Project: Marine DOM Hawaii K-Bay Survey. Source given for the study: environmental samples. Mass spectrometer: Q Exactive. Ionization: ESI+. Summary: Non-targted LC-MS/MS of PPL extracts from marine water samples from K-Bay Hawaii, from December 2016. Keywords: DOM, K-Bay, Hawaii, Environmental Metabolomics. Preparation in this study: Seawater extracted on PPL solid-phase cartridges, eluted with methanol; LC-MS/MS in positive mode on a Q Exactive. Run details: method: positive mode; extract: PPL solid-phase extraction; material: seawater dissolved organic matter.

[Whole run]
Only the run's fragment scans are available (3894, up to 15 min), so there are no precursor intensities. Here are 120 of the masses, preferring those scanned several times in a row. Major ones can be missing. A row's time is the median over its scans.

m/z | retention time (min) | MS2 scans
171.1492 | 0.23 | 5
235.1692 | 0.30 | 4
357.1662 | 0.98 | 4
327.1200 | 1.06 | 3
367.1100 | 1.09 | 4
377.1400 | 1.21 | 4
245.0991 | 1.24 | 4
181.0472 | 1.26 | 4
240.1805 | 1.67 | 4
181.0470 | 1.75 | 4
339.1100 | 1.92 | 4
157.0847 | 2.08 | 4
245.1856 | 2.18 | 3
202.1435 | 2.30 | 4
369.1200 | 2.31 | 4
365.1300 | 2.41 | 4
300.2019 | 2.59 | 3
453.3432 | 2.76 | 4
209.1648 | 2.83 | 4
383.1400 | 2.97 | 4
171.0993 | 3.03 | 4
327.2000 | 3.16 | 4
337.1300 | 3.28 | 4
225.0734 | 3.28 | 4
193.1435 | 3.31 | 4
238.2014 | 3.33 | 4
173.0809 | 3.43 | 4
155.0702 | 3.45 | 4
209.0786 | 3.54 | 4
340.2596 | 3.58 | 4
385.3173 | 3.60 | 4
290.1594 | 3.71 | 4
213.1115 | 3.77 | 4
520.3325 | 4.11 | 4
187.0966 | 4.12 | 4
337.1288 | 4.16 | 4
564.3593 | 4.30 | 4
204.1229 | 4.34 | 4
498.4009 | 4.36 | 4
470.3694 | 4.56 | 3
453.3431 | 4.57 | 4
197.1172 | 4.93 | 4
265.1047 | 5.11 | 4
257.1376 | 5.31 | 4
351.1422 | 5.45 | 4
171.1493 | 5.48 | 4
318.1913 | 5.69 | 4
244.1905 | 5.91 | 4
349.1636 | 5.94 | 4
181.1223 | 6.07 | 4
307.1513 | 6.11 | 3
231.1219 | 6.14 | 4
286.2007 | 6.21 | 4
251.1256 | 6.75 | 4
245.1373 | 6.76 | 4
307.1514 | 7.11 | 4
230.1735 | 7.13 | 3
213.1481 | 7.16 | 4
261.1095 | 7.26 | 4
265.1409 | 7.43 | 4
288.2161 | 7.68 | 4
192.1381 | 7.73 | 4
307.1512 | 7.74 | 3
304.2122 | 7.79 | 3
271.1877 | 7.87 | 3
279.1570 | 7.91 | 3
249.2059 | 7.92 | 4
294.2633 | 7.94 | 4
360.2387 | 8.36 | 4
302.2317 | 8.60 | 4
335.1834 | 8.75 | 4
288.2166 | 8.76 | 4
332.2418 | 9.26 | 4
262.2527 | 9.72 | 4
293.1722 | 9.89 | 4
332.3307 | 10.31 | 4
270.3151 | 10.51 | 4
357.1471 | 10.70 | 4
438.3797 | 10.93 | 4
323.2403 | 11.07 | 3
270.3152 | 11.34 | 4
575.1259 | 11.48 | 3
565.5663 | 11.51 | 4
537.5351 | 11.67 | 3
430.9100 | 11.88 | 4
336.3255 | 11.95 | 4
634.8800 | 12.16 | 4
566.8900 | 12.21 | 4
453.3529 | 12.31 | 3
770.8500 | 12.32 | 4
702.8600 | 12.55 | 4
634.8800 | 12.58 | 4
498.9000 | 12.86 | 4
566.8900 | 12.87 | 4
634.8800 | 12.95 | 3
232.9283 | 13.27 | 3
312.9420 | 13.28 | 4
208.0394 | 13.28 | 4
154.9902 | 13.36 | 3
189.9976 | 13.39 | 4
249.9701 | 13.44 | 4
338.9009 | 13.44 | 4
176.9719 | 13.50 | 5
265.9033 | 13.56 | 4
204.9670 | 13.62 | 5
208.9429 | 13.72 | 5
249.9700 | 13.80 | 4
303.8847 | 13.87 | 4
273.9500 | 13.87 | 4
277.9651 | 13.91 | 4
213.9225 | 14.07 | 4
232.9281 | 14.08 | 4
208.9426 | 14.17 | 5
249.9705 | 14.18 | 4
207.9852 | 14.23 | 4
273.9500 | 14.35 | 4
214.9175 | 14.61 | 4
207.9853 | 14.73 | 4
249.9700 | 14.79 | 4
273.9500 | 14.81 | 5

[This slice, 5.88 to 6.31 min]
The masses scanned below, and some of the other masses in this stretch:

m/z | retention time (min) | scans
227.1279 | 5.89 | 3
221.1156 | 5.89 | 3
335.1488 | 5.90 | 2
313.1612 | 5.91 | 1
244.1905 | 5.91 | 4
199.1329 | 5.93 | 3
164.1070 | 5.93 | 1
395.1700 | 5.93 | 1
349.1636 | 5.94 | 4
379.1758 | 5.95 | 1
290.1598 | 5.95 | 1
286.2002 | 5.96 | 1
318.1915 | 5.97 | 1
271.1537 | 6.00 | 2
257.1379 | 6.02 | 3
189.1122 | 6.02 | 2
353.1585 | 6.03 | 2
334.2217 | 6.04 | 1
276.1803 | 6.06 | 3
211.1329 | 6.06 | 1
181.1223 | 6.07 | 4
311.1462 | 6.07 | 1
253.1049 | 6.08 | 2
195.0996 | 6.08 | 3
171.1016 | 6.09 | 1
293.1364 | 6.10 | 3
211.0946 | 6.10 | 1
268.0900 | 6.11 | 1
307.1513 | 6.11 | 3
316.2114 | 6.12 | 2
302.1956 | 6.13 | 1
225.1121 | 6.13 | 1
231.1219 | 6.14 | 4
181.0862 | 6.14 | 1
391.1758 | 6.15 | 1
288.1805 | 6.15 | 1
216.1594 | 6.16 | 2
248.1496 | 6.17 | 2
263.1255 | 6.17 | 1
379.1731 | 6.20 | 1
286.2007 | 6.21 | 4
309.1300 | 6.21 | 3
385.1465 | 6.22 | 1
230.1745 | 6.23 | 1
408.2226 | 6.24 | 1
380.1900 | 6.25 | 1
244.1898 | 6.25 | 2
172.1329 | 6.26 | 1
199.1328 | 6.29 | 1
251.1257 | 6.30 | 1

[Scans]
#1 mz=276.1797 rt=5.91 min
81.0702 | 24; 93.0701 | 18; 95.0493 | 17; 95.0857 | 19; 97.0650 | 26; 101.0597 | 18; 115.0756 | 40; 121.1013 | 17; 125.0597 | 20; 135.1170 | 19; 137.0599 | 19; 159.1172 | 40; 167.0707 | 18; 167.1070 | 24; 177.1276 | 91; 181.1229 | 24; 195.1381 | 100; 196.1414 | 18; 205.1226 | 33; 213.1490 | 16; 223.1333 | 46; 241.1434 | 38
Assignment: Likely formula C13H22O5 ([M+NH4]+, ion C13H26NO5+). (p = 0.91).
Candidates for C13H22O5 [M+NH4]+, with the chance of each: 7-oxotridecanedioic acid, O=C(O)CCCCCC(=O)CCCCCC(=O)O 10% | 6-oxotridecanedioic acid, O=C(O)CCCCCCC(=O)CCCCC(=O)O 6% | 2-oxotridecanedioic acid, O=C(O)CCCCCCCCCCC(=O)C(=O)O 5% | other 79%
Fragment ions: m/z 81.0702 C6H9+ (C7H17NO5 lost) | m/z 93.0701 C7H9+ | m/z 95.0493 C6H7O+ | m/z 95.0857 C7H11+ (C6H15NO5 lost) | m/z 97.0650 C6H9O+ (C7H17NO4 lost) | m/z 101.0597 C5H9O2+ (C8H17NO3 lost) | m/z 115.0756 C6H11O2+ (C7H15NO3 lost) | m/z 121.1013 C9H13+ | m/z 125.0597 C7H9O2+ | m/z 135.1170 C10H15+ | m/z 137.0599 C8H9O2+ | m/z 159.1172 C12H15+ | m/z 167.1070 C10H15O2+ | m/z 177.1276 C12H17O+ | m/z 181.1229 C11H17O2+ | m/z 195.1381 C12H19O2+ | m/z 205.1226 C13H17O2+ | m/z 213.1490 C12H21O3+ (CH5NO2 lost) | m/z 223.1333 C13H19O3+ (2 H2O + NH3 lost) | m/z 241.1434 C13H21O4+ (H2O + NH3 lost)

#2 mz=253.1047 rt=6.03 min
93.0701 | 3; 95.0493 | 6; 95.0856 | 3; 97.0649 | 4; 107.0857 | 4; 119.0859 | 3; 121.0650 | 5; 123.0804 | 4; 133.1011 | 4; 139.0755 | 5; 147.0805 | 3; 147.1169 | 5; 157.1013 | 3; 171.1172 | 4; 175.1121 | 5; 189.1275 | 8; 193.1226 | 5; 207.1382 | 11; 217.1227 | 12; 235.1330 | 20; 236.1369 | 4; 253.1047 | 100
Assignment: Likely formula C11H18O5 ([M+Na]+, ion C11H18NaO5+).

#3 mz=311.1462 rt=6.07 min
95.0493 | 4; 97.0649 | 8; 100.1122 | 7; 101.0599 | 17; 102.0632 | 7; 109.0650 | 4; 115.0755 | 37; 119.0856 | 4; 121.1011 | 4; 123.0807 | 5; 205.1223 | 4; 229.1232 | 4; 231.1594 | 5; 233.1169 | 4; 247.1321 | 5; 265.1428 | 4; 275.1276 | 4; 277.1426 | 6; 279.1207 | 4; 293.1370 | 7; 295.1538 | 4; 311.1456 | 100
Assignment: Mass differences fit H2O to 293.1370, CH4O to 279.1207. Low-mass fragments fit 123.0807 C8H11O+, 121.1011 C9H13+, 119.0856 C9H11+, 101.0599 C5H9O2+, 100.1122 C6H14N+.

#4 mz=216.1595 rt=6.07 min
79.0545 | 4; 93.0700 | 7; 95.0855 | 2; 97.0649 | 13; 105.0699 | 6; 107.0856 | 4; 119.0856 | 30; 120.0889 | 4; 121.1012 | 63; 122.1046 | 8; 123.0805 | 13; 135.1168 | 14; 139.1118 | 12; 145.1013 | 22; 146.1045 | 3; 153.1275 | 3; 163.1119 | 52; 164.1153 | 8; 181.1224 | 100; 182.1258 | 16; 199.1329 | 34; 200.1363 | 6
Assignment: Ion formula C11H22NO3+; adduct and structure open. (p = 1.00).
Fragment ions: m/z 93.0700 C7H9+ | m/z 97.0649 C6H9O+ (C5H13NO2 lost) | m/z 105.0699 C8H9+ | m/z 107.0856 C8H11+ | m/z 119.0856 C9H11+ | m/z 121.1012 C9H13+ | m/z 123.0805 C8H11O+ | m/z 135.1168 C10H15+ | m/z 139.1118 C9H15O+ (C2H7NO2 lost) | m/z 145.1013 C11H13+ | m/z 163.1119 C11H15O+ (2 H2O + NH3 lost) | m/z 181.1224 C11H17O2+ (H2O + NH3 lost) | m/z 199.1329 C11H19O3+ (NH3 lost)

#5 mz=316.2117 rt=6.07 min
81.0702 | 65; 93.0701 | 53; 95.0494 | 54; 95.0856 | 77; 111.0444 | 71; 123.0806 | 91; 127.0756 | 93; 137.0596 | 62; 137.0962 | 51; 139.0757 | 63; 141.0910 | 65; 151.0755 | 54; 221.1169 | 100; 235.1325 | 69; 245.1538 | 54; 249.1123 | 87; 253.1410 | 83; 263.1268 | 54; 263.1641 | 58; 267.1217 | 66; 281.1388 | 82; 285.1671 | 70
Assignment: Ion formula C16H30NO5+; adduct and structure open. (p = 0.94).
Candidates for C16H26O5 [M+NH4]+, with the chance of each: Artemether, COC1OC2OC3(C)CCC4C(C)CCC(C1C)C24OO3 20% | other 80%
Fragment ions: m/z 81.0702 C6H9+ | m/z 93.0701 C7H9+ | m/z 95.0494 C6H7O+ | m/z 95.0856 C7H11+ | m/z 111.0444 C6H7O2+ | m/z 123.0806 C8H11O+ (C8H19NO4 lost) | m/z 127.0756 C7H11O2+ (C9H19NO3 lost) | m/z 137.0596 C8H9O2+ | m/z 137.0962 C9H13O+ (C7H17NO4 lost) | m/z 139.0757 C8H11O2+ (C8H19NO3 lost) | m/z 141.0910 C8H13O2+ (C8H17NO3 lost) | m/z 151.0755 C9H11O2+ | m/z 221.1169 C13H17O3+ | m/z 235.1325 C14H19O3+ | m/z 245.1538 C16H21O2+ | m/z 263.1641 C16H23O3+ (2 H2O + NH3 lost)

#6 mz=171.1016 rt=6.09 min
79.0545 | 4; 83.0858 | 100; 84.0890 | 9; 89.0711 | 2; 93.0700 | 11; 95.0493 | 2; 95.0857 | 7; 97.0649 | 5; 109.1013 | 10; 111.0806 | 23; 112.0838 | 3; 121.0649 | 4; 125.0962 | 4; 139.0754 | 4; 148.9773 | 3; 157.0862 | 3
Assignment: Likely formula C9H14O3 ([M+H]+, ion C9H15O3+). (p = 0.87). Likely class: Lactones.
Fragment ions: m/z 83.0858 C6H11+ (C3H4O3 lost) | m/z 93.0700 C7H9+ (C2H6O3 lost) | m/z 95.0857 C7H11+ (C2H4O3 lost) | m/z 97.0649 C6H9O+ (C3H6O2 lost) | m/z 109.1013 C8H13+ (CH2O3 lost) | m/z 111.0806 C7H11O+ (C2H4O2 lost) | m/z 121.0649 C8H9O+

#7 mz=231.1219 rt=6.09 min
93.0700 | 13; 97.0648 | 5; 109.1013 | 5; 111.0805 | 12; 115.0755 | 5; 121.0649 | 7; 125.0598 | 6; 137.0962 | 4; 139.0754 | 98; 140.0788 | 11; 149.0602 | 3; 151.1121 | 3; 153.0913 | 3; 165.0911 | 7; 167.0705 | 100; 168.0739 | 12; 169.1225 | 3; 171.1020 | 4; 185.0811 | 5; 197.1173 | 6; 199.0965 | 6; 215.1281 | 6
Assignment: Likely formula C11H18O5 ([M+H]+, ion C11H19O5+). (p = 0.95).
Candidates for C11H18O5 [M+H]+, with the chance of each: dimethyl 4-oxononanedioate, COC(=O)CCCCC(=O)CCC(=O)OC 18% | other 82%
Fragment ions: m/z 93.0700 C7H9+ (C4H10O5 lost) | m/z 97.0648 C6H9O+ (C5H10O4 lost) | m/z 109.1013 C8H13+ (C3H6O5 lost) | m/z 111.0805 C7H11O+ (C4H8O4 lost) | m/z 115.0755 C6H11O2+ (C5H8O3 lost) | m/z 121.0649 C8H9O+ | m/z 125.0598 C7H9O2+ (C4H10O3 lost) | m/z 139.0754 C8H11O2+ (C3H8O3 lost) | m/z 165.0911 C10H13O2+ | m/z 167.0705 C9H11O3+ | m/z 185.0811 C9H13O4+ (C2H6O lost) | m/z 199.0965 C10H15O4+ (CH4O lost)

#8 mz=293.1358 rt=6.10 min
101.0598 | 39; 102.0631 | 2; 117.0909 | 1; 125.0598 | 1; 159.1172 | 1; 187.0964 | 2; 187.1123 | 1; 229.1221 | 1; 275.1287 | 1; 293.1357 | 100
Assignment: Ranked ion formulas (unconfirmed): C14H22NaO5+ 0.21.

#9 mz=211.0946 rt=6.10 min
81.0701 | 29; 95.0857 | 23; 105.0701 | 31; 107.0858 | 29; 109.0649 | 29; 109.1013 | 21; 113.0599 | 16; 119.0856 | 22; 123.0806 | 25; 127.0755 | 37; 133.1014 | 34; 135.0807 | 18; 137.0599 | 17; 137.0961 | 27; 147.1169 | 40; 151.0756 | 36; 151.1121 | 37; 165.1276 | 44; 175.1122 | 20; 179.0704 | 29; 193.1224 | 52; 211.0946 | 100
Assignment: Likely formula C9H16O4 ([M+Na]+, ion C9H16NaO4+). (p = 0.71).
Fragment ions: m/z 81.0701 C6H9+ (C3H7NaO4 lost) | m/z 95.0857 C7H11+ (C2H5NaO4 lost) | m/z 105.0701 C8H9+ | m/z 107.0858 C8H11+ | m/z 109.0649 C7H9O+ | m/z 109.1013 C8H13+ (CH3NaO4 lost) | m/z 113.0599 C6H9O2+ (C3H7NaO2 lost) | m/z 119.0856 C9H11+ | m/z 123.0806 C8H11O+ | m/z 127.0755 C7H11O2+ (C2H5NaO2 lost) | m/z 135.0807 C9H11O+ | m/z 137.0599 C8H9O2+ | m/z 137.0961 C9H13O+ | m/z 151.0756 C9H11O2+ | m/z 211.0946 C9H16NaO4+ (precursor)

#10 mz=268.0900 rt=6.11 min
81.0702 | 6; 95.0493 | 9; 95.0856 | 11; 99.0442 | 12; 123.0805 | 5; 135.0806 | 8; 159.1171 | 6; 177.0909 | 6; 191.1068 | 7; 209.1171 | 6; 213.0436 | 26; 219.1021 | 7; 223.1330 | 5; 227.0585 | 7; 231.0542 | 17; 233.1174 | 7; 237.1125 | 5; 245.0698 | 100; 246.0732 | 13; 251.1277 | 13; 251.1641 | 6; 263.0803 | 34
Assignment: No confident match or formula.

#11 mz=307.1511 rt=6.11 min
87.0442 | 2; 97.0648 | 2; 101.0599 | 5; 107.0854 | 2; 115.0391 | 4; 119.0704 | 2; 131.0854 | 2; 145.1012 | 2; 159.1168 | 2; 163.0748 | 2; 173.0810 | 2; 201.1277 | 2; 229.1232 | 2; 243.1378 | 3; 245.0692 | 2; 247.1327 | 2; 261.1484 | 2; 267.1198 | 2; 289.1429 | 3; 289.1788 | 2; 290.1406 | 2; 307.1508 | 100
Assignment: Tentative composition C15H24NaO5+. (p = 0.74).
Fragment ions: m/z 87.0442 C4H7O2+ | m/z 97.0648 C6H9O+ | m/z 101.0599 C5H9O2+ | m/z 107.0854 C8H11+ | m/z 115.0391 C5H7O3+ (C10H17NaO2 lost) | m/z 119.0704 C5H11O3+ (C10H13NaO2 lost) | m/z 131.0854 C10H11+ | m/z 145.1012 C11H13+ | m/z 159.1168 C12H15+ | m/z 163.0748 C10H11O2+ | m/z 173.0810 C8H13O4+ (C7H11NaO lost) | m/z 201.1277 C14H17O+ | m/z 229.1232 C15H17O2+ | m/z 247.1327 C15H19O3+ | m/z 267.1198 C12H20NaO5+ (C3H4 lost) | m/z 289.1429 C15H22NaO4+ (H2O lost) | m/z 307.1508 C15H24NaO5+ (precursor)

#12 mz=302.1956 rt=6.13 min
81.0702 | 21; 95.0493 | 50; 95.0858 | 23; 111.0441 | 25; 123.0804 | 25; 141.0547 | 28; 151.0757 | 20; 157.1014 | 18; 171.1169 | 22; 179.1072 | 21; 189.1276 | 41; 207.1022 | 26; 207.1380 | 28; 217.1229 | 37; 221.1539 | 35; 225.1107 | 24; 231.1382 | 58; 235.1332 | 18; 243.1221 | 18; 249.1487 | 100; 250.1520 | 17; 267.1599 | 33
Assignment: Likely formula C15H24O5 ([M+NH4]+, ion C15H28NO5+). (p = 0.98).
Fragment ions: m/z 81.0702 C6H9+ | m/z 95.0493 C6H7O+ | m/z 95.0858 C7H11+ | m/z 111.0441 C6H7O2+ (C9H21NO3 lost) | m/z 123.0804 C8H11O+ (C7H17NO4 lost) | m/z 141.0547 C7H9O3+ (C8H19NO2 lost) | m/z 151.0757 C9H11O2+ | m/z 157.1014 C12H13+ | m/z 171.1169 C13H15+ | m/z 189.1276 C13H17O+ | m/z 207.1022 C12H15O3+ | m/z 207.1380 C13H19O2+ | m/z 217.1229 C14H17O2+ | m/z 221.1539 C14H21O2+ | m/z 231.1382 C15H19O2+ | m/z 235.1332 C14H19O3+ | m/z 243.1221 C12H19O5+ (C3H9N lost) | m/z 249.1487 C15H21O3+ (2 H2O + NH3 lost) | m/z 267.1599 C15H23O4+ (H2O + NH3 lost)

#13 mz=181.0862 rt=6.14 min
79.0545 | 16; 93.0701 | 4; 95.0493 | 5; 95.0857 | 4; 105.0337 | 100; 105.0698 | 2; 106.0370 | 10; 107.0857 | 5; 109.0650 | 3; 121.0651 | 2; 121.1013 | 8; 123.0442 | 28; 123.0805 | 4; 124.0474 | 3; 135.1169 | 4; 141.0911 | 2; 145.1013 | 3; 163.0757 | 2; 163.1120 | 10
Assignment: Ion formula C10H13O3+; adduct and structure open. (p = 1.00). Likely class: Benzene and substituted derivatives.
Fragment ions: m/z 79.0545 C6H7+ (C4H6O3 lost) | m/z 93.0701 C7H9+ (C3H4O3 lost) | m/z 95.0493 C6H7O+ (C4H6O2 lost) | m/z 95.0857 C7H11+ (C3H2O3 lost) | m/z 105.0337 C7H5O+ (C3H8O2 lost) | m/z 107.0857 C8H11+ (C2H2O3 lost) | m/z 123.0442 C7H7O2+ (C3H6O lost)

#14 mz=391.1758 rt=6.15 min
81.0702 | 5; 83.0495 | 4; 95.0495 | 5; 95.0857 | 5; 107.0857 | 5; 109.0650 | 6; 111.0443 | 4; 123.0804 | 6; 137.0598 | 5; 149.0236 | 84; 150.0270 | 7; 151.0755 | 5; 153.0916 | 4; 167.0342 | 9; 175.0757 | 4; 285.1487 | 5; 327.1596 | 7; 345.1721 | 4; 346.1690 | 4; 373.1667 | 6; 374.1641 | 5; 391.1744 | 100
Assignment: Tentative composition C21H27O7+. (p = 0.79).
Fragment ions: m/z 81.0702 C6H9+ | m/z 83.0495 C5H7O+ | m/z 95.0495 C6H7O+ | m/z 95.0857 C7H11+ | m/z 107.0857 C8H11+ | m/z 109.0650 C7H9O+ | m/z 111.0443 C6H7O2+ | m/z 123.0804 C8H11O+ | m/z 137.0598 C8H9O2+ | m/z 149.0236 C8H5O3+ | m/z 151.0755 C9H11O2+ | m/z 153.0916 C9H13O2+ | m/z 167.0342 C8H7O4+ | m/z 175.0757 C11H11O2+ | m/z 285.1487 C18H21O3+ (C3H6O4 lost) | m/z 327.1596 C20H23O4+ (CH2O2 + H2O lost) | m/z 373.1667 C21H25O6+ (H2O lost) | m/z 391.1744 C21H27O7+ (precursor)

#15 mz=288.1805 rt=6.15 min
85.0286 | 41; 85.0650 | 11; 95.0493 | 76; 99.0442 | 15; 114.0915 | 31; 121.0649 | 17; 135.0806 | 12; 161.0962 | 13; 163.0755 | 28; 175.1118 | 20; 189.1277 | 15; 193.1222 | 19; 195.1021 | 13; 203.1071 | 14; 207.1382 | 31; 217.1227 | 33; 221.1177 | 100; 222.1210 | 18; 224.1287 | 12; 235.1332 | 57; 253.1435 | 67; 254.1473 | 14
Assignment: Ion formula C14H26NO5+; adduct and structure open. (p = 1.00).
Fragment ions: m/z 85.0286 C4H5O2+ | m/z 85.0650 C5H9O+ | m/z 95.0493 C6H7O+ (C8H19NO4 lost) | m/z 99.0442 C5H7O2+ (C9H19NO3 lost) | m/z 121.0649 C8H9O+ | m/z 135.0806 C9H11O+ | m/z 161.0962 C11H13O+ | m/z 175.1118 C12H15O+ | m/z 189.1277 C13H17O+ | m/z 193.1222 C12H17O2+ | m/z 195.1021 C11H15O3+ | m/z 203.1071 C13H15O2+ | m/z 207.1382 C13H19O2+ | m/z 217.1227 C14H17O2+ | m/z 221.1177 C13H17O3+ | m/z 224.1287 C12H18NO3+ | m/z 235.1332 C14H19O3+ (2 H2O + NH3 lost) | m/z 253.1435 C14H21O4+ (H2O + NH3 lost)

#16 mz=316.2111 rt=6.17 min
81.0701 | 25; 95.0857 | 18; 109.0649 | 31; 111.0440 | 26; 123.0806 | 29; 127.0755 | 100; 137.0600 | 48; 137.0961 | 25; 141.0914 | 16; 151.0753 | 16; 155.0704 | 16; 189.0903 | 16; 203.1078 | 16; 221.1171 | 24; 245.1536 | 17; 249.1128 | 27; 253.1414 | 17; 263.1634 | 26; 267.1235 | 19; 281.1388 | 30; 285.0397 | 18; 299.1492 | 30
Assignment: Tentative composition C16H30NO5+. (p = 0.85).
Fragment ions: m/z 81.0701 C6H9+ | m/z 95.0857 C7H11+ | m/z 109.0649 C7H9O+ | m/z 111.0440 C6H7O2+ | m/z 123.0806 C8H11O+ (C8H19NO4 lost) | m/z 127.0755 C7H11O2+ (C9H19NO3 lost) | m/z 137.0600 C8H9O2+ | m/z 137.0961 C9H13O+ (C7H17NO4 lost) | m/z 141.0914 C8H13O2+ (C8H17NO3 lost) | m/z 151.0753 C9H11O2+ | m/z 155.0704 C8H11O3+ (C8H19NO2 lost) | m/z 203.1078 C13H15O2+ | m/z 221.1171 C13H17O3+ | m/z 245.1536 C16H21O2+ | m/z 263.1634 C16H23O3+ (2 H2O + NH3 lost)

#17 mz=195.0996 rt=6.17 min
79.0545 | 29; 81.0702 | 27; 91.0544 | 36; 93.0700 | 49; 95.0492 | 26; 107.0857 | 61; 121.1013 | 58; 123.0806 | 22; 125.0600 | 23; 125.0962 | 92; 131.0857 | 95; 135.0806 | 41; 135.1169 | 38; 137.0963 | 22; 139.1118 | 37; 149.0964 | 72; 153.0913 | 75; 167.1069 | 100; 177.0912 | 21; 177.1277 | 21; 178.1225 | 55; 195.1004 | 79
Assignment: Tentative composition C9H16NaO3+. The call may need more than this one scan. (p = 0.73).
Fragment ions: m/z 79.0545 C6H7+ | m/z 81.0702 C6H9+ (C3H7NaO3 lost) | m/z 91.0544 C7H7+ | m/z 93.0700 C7H9+ | m/z 95.0492 C6H7O+ | m/z 107.0857 C8H11+ | m/z 121.1013 C9H13+ | m/z 123.0806 C8H11O+ | m/z 125.0600 C7H9O2+ | m/z 125.0962 C8H13O+ (CH3NaO2 lost) | m/z 135.0806 C9H11O+ | m/z 137.0963 C9H13O+ | m/z 153.0913 C9H13O2+ | m/z 195.1004 C9H16NaO3+ (precursor)

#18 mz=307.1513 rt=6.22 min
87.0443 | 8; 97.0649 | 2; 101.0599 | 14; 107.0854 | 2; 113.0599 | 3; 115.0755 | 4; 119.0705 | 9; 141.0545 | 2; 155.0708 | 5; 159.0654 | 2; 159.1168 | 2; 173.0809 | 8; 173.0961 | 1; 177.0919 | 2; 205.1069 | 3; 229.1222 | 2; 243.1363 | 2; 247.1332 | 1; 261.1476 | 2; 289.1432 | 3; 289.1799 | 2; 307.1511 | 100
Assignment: Tentative composition C15H24NaO5+. This scan alone may not settle the call. (p = 0.70).
Fragment ions: m/z 87.0443 C4H7O2+ | m/z 97.0649 C6H9O+ | m/z 101.0599 C5H9O2+ | m/z 107.0854 C8H11+ | m/z 113.0599 C6H9O2+ (C9H15NaO3 lost) | m/z 115.0755 C6H11O2+ (C9H13NaO3 lost) | m/z 119.0705 C5H11O3+ (C10H13NaO2 lost) | m/z 141.0545 C7H9O3+ (C8H15NaO2 lost) | m/z 155.0708 C8H11O3+ (C7H13NaO2 lost) | m/z 159.0654 C7H11O4+ (C8H13NaO lost) | m/z 159.1168 C12H15+ | m/z 173.0809 C8H13O4+ (C7H11NaO lost) | m/z 173.0961 C12H13O+ | m/z 177.0919 C11H13O2+ | m/z 205.1069 C9H17O5+ (C6H7Na lost) | m/z 229.1222 C15H17O2+ | m/z 243.1363 C14H20NaO2+ (CH2O2 + H2O lost) | m/z 247.1332 C15H19O3+ | m/z 261.1476 C14H22NaO3+ (CH2O2 lost) | m/z 307.1511 C15H24NaO5+ (precursor)

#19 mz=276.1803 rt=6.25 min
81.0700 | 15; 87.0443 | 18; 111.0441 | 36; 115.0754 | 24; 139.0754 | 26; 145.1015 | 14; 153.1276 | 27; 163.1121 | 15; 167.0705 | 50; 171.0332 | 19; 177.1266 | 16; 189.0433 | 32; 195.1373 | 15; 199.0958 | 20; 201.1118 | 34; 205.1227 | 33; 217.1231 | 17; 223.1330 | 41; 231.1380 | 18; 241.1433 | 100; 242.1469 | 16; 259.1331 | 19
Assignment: Tentative composition C13H26NO5+. (p = 0.59).
Fragment ions: m/z 81.0700 C6H9+ (C7H17NO5 lost) | m/z 87.0443 C4H7O2+ (C9H19NO3 lost) | m/z 111.0441 C6H7O2+ | m/z 115.0754 C6H11O2+ (C7H15NO3 lost) | m/z 139.0754 C8H11O2+ | m/z 145.1015 C11H13+ | m/z 153.1276 C10H17O+ (C3H9NO4 lost) | m/z 163.1121 C11H15O+ | m/z 177.1266 C12H17O+ | m/z 195.1373 C12H19O2+ | m/z 199.0958 C10H15O4+ | m/z 201.1118 C10H17O4+ (C3H9NO lost) | m/z 205.1227 C13H17O2+ | m/z 223.1330 C13H19O3+ (2 H2O + NH3 lost) | m/z 241.1433 C13H21O4+ (H2O + NH3 lost)

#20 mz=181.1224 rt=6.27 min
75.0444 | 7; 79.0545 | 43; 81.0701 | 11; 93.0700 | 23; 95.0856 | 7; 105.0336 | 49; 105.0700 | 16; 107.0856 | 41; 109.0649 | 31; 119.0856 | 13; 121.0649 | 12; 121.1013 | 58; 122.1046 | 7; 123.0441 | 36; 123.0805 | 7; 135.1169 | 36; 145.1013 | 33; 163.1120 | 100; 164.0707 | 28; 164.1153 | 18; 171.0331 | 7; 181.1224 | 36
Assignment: Ion formula C11H17O2+; adduct and structure open. Possibly formed in the source. (p = 1.00).
Fragment ions: m/z 75.0444 C3H7O2+ (C8H10 lost) | m/z 79.0545 C6H7+ (C5H10O2 lost) | m/z 81.0701 C6H9+ (C5H8O2 lost) | m/z 93.0700 C7H9+ (C4H8O2 lost) | m/z 95.0856 C7H11+ (C4H6O2 lost) | m/z 105.0700 C8H9+ (C3H8O2 lost) | m/z 107.0856 C8H11+ (C3H6O2 lost) | m/z 109.0649 C7H9O+ (C4H8O lost) | m/z 119.0856 C9H11+ (C2H6O2 lost) | m/z 121.0649 C8H9O+ (C3H8O lost) | m/z 121.1013 C9H13+ (C2H4O2 lost) | m/z 123.0441 C7H7O2+ (C4H10 lost) | m/z 123.0805 C8H11O+ (C3H6O lost) | m/z 135.1169 C10H15+ (CH2O2 lost) | m/z 145.1013 C11H13+ (2 H2O lost) | m/z 163.1120 C11H15O+ (H2O lost) | m/z 181.1224 C11H17O2+ (precursor)

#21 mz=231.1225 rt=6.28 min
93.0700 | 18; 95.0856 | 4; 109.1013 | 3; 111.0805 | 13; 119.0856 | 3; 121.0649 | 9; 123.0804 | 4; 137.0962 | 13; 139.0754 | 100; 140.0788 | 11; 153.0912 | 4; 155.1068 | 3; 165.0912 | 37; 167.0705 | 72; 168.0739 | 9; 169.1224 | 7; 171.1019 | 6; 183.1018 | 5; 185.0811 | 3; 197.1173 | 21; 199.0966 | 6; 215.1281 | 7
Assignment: Likely formula C11H18O5 ([M+H]+, ion C11H19O5+). (p = 0.94).
Candidates for C11H18O5 [M+H]+, with the chance of each: dimethyl 4-oxononanedioate, COC(=O)CCCCC(=O)CCC(=O)OC 17% | other 83%
Fragment ions: m/z 93.0700 C7H9+ (C4H10O5 lost) | m/z 111.0805 C7H11O+ (C4H8O4 lost) | m/z 121.0649 C8H9O+ | m/z 137.0962 C9H13O+ (C2H6O4 lost) | m/z 139.0754 C8H11O2+ (C3H8O3 lost) | m/z 153.0912 C9H13O2+ (C2H6O3 lost) | m/z 165.0912 C10H13O2+ | m/z 167.0705 C9H11O3+ | m/z 169.1224 C10H17O2+ (CH2O3 lost) | m/z 171.1019 C9H15O3+ (C2H4O2 lost) | m/z 183.1018 C10H15O3+ (CH4O2 lost) | m/z 199.0966 C10H15O4+ (CH4O lost)

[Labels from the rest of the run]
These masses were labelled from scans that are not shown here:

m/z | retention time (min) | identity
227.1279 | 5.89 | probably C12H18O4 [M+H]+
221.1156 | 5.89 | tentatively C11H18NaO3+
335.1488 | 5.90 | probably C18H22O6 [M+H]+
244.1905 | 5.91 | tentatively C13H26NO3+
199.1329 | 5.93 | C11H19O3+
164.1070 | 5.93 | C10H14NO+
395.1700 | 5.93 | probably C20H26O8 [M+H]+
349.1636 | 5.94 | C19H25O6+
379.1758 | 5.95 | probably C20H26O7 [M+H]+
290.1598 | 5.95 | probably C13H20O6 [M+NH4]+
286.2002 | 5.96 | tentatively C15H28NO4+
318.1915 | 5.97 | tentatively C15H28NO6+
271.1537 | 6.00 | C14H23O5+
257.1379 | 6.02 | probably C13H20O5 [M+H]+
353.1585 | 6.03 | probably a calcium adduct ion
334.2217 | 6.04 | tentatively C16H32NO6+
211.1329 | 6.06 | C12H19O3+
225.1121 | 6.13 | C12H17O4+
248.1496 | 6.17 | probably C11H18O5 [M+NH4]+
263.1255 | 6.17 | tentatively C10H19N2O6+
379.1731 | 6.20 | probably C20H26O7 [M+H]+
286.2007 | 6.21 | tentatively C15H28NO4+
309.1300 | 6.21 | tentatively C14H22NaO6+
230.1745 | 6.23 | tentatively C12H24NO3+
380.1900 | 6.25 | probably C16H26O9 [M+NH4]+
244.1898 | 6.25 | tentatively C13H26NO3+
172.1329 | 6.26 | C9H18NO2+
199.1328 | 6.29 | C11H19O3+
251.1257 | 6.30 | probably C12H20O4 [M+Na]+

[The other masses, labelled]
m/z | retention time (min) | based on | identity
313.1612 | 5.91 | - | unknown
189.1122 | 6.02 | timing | probably [M+H]+ of the molecule that gives 211.0946 (C9H16O4)
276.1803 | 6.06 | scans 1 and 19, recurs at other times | probably C13H22O5 [M+NH4]+ (perhaps background, or a peak's tail)
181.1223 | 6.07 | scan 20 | C11H17O2+
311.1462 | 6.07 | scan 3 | unknown
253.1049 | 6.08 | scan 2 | probably C11H18O5 [M+Na]+
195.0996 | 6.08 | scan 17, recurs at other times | tentatively C9H16NaO3+ (perhaps background, or a peak's tail)
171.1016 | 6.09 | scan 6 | probably C9H14O3 [M+H]+
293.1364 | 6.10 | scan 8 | unknown
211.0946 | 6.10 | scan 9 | probably C9H16O4 [M+Na]+
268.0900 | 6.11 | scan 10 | unknown
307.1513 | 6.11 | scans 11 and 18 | tentatively C15H24NaO5+
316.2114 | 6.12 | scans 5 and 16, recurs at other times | C16H30NO5+ (perhaps background, or a peak's tail)
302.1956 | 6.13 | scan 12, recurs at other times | probably C15H24O5 [M+NH4]+ (perhaps background, or a peak's tail)
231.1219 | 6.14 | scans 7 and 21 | probably C11H18O5 [M+H]+
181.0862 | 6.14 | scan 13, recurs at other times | C10H13O3+ (perhaps background, or a peak's tail)
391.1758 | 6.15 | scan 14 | tentatively C21H27O7+
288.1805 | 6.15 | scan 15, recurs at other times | C14H26NO5+ (perhaps background, or a peak's tail)
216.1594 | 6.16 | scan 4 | C11H22NO3+
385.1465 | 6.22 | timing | probably [M+Na]+ of the molecule that gives 380.1900 (C16H26O9)
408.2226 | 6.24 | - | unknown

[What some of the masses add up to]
- At 6.10 min, 2 masses probably come from one molecule, C9H16O4: 211.0946 [M+Na]+ and 189.1122 [M+H]+.
- At 6.25 min, 2 masses probably come from one molecule, C16H26O9: 380.1900 [M+NH4]+ and 385.1465 [M+Na]+.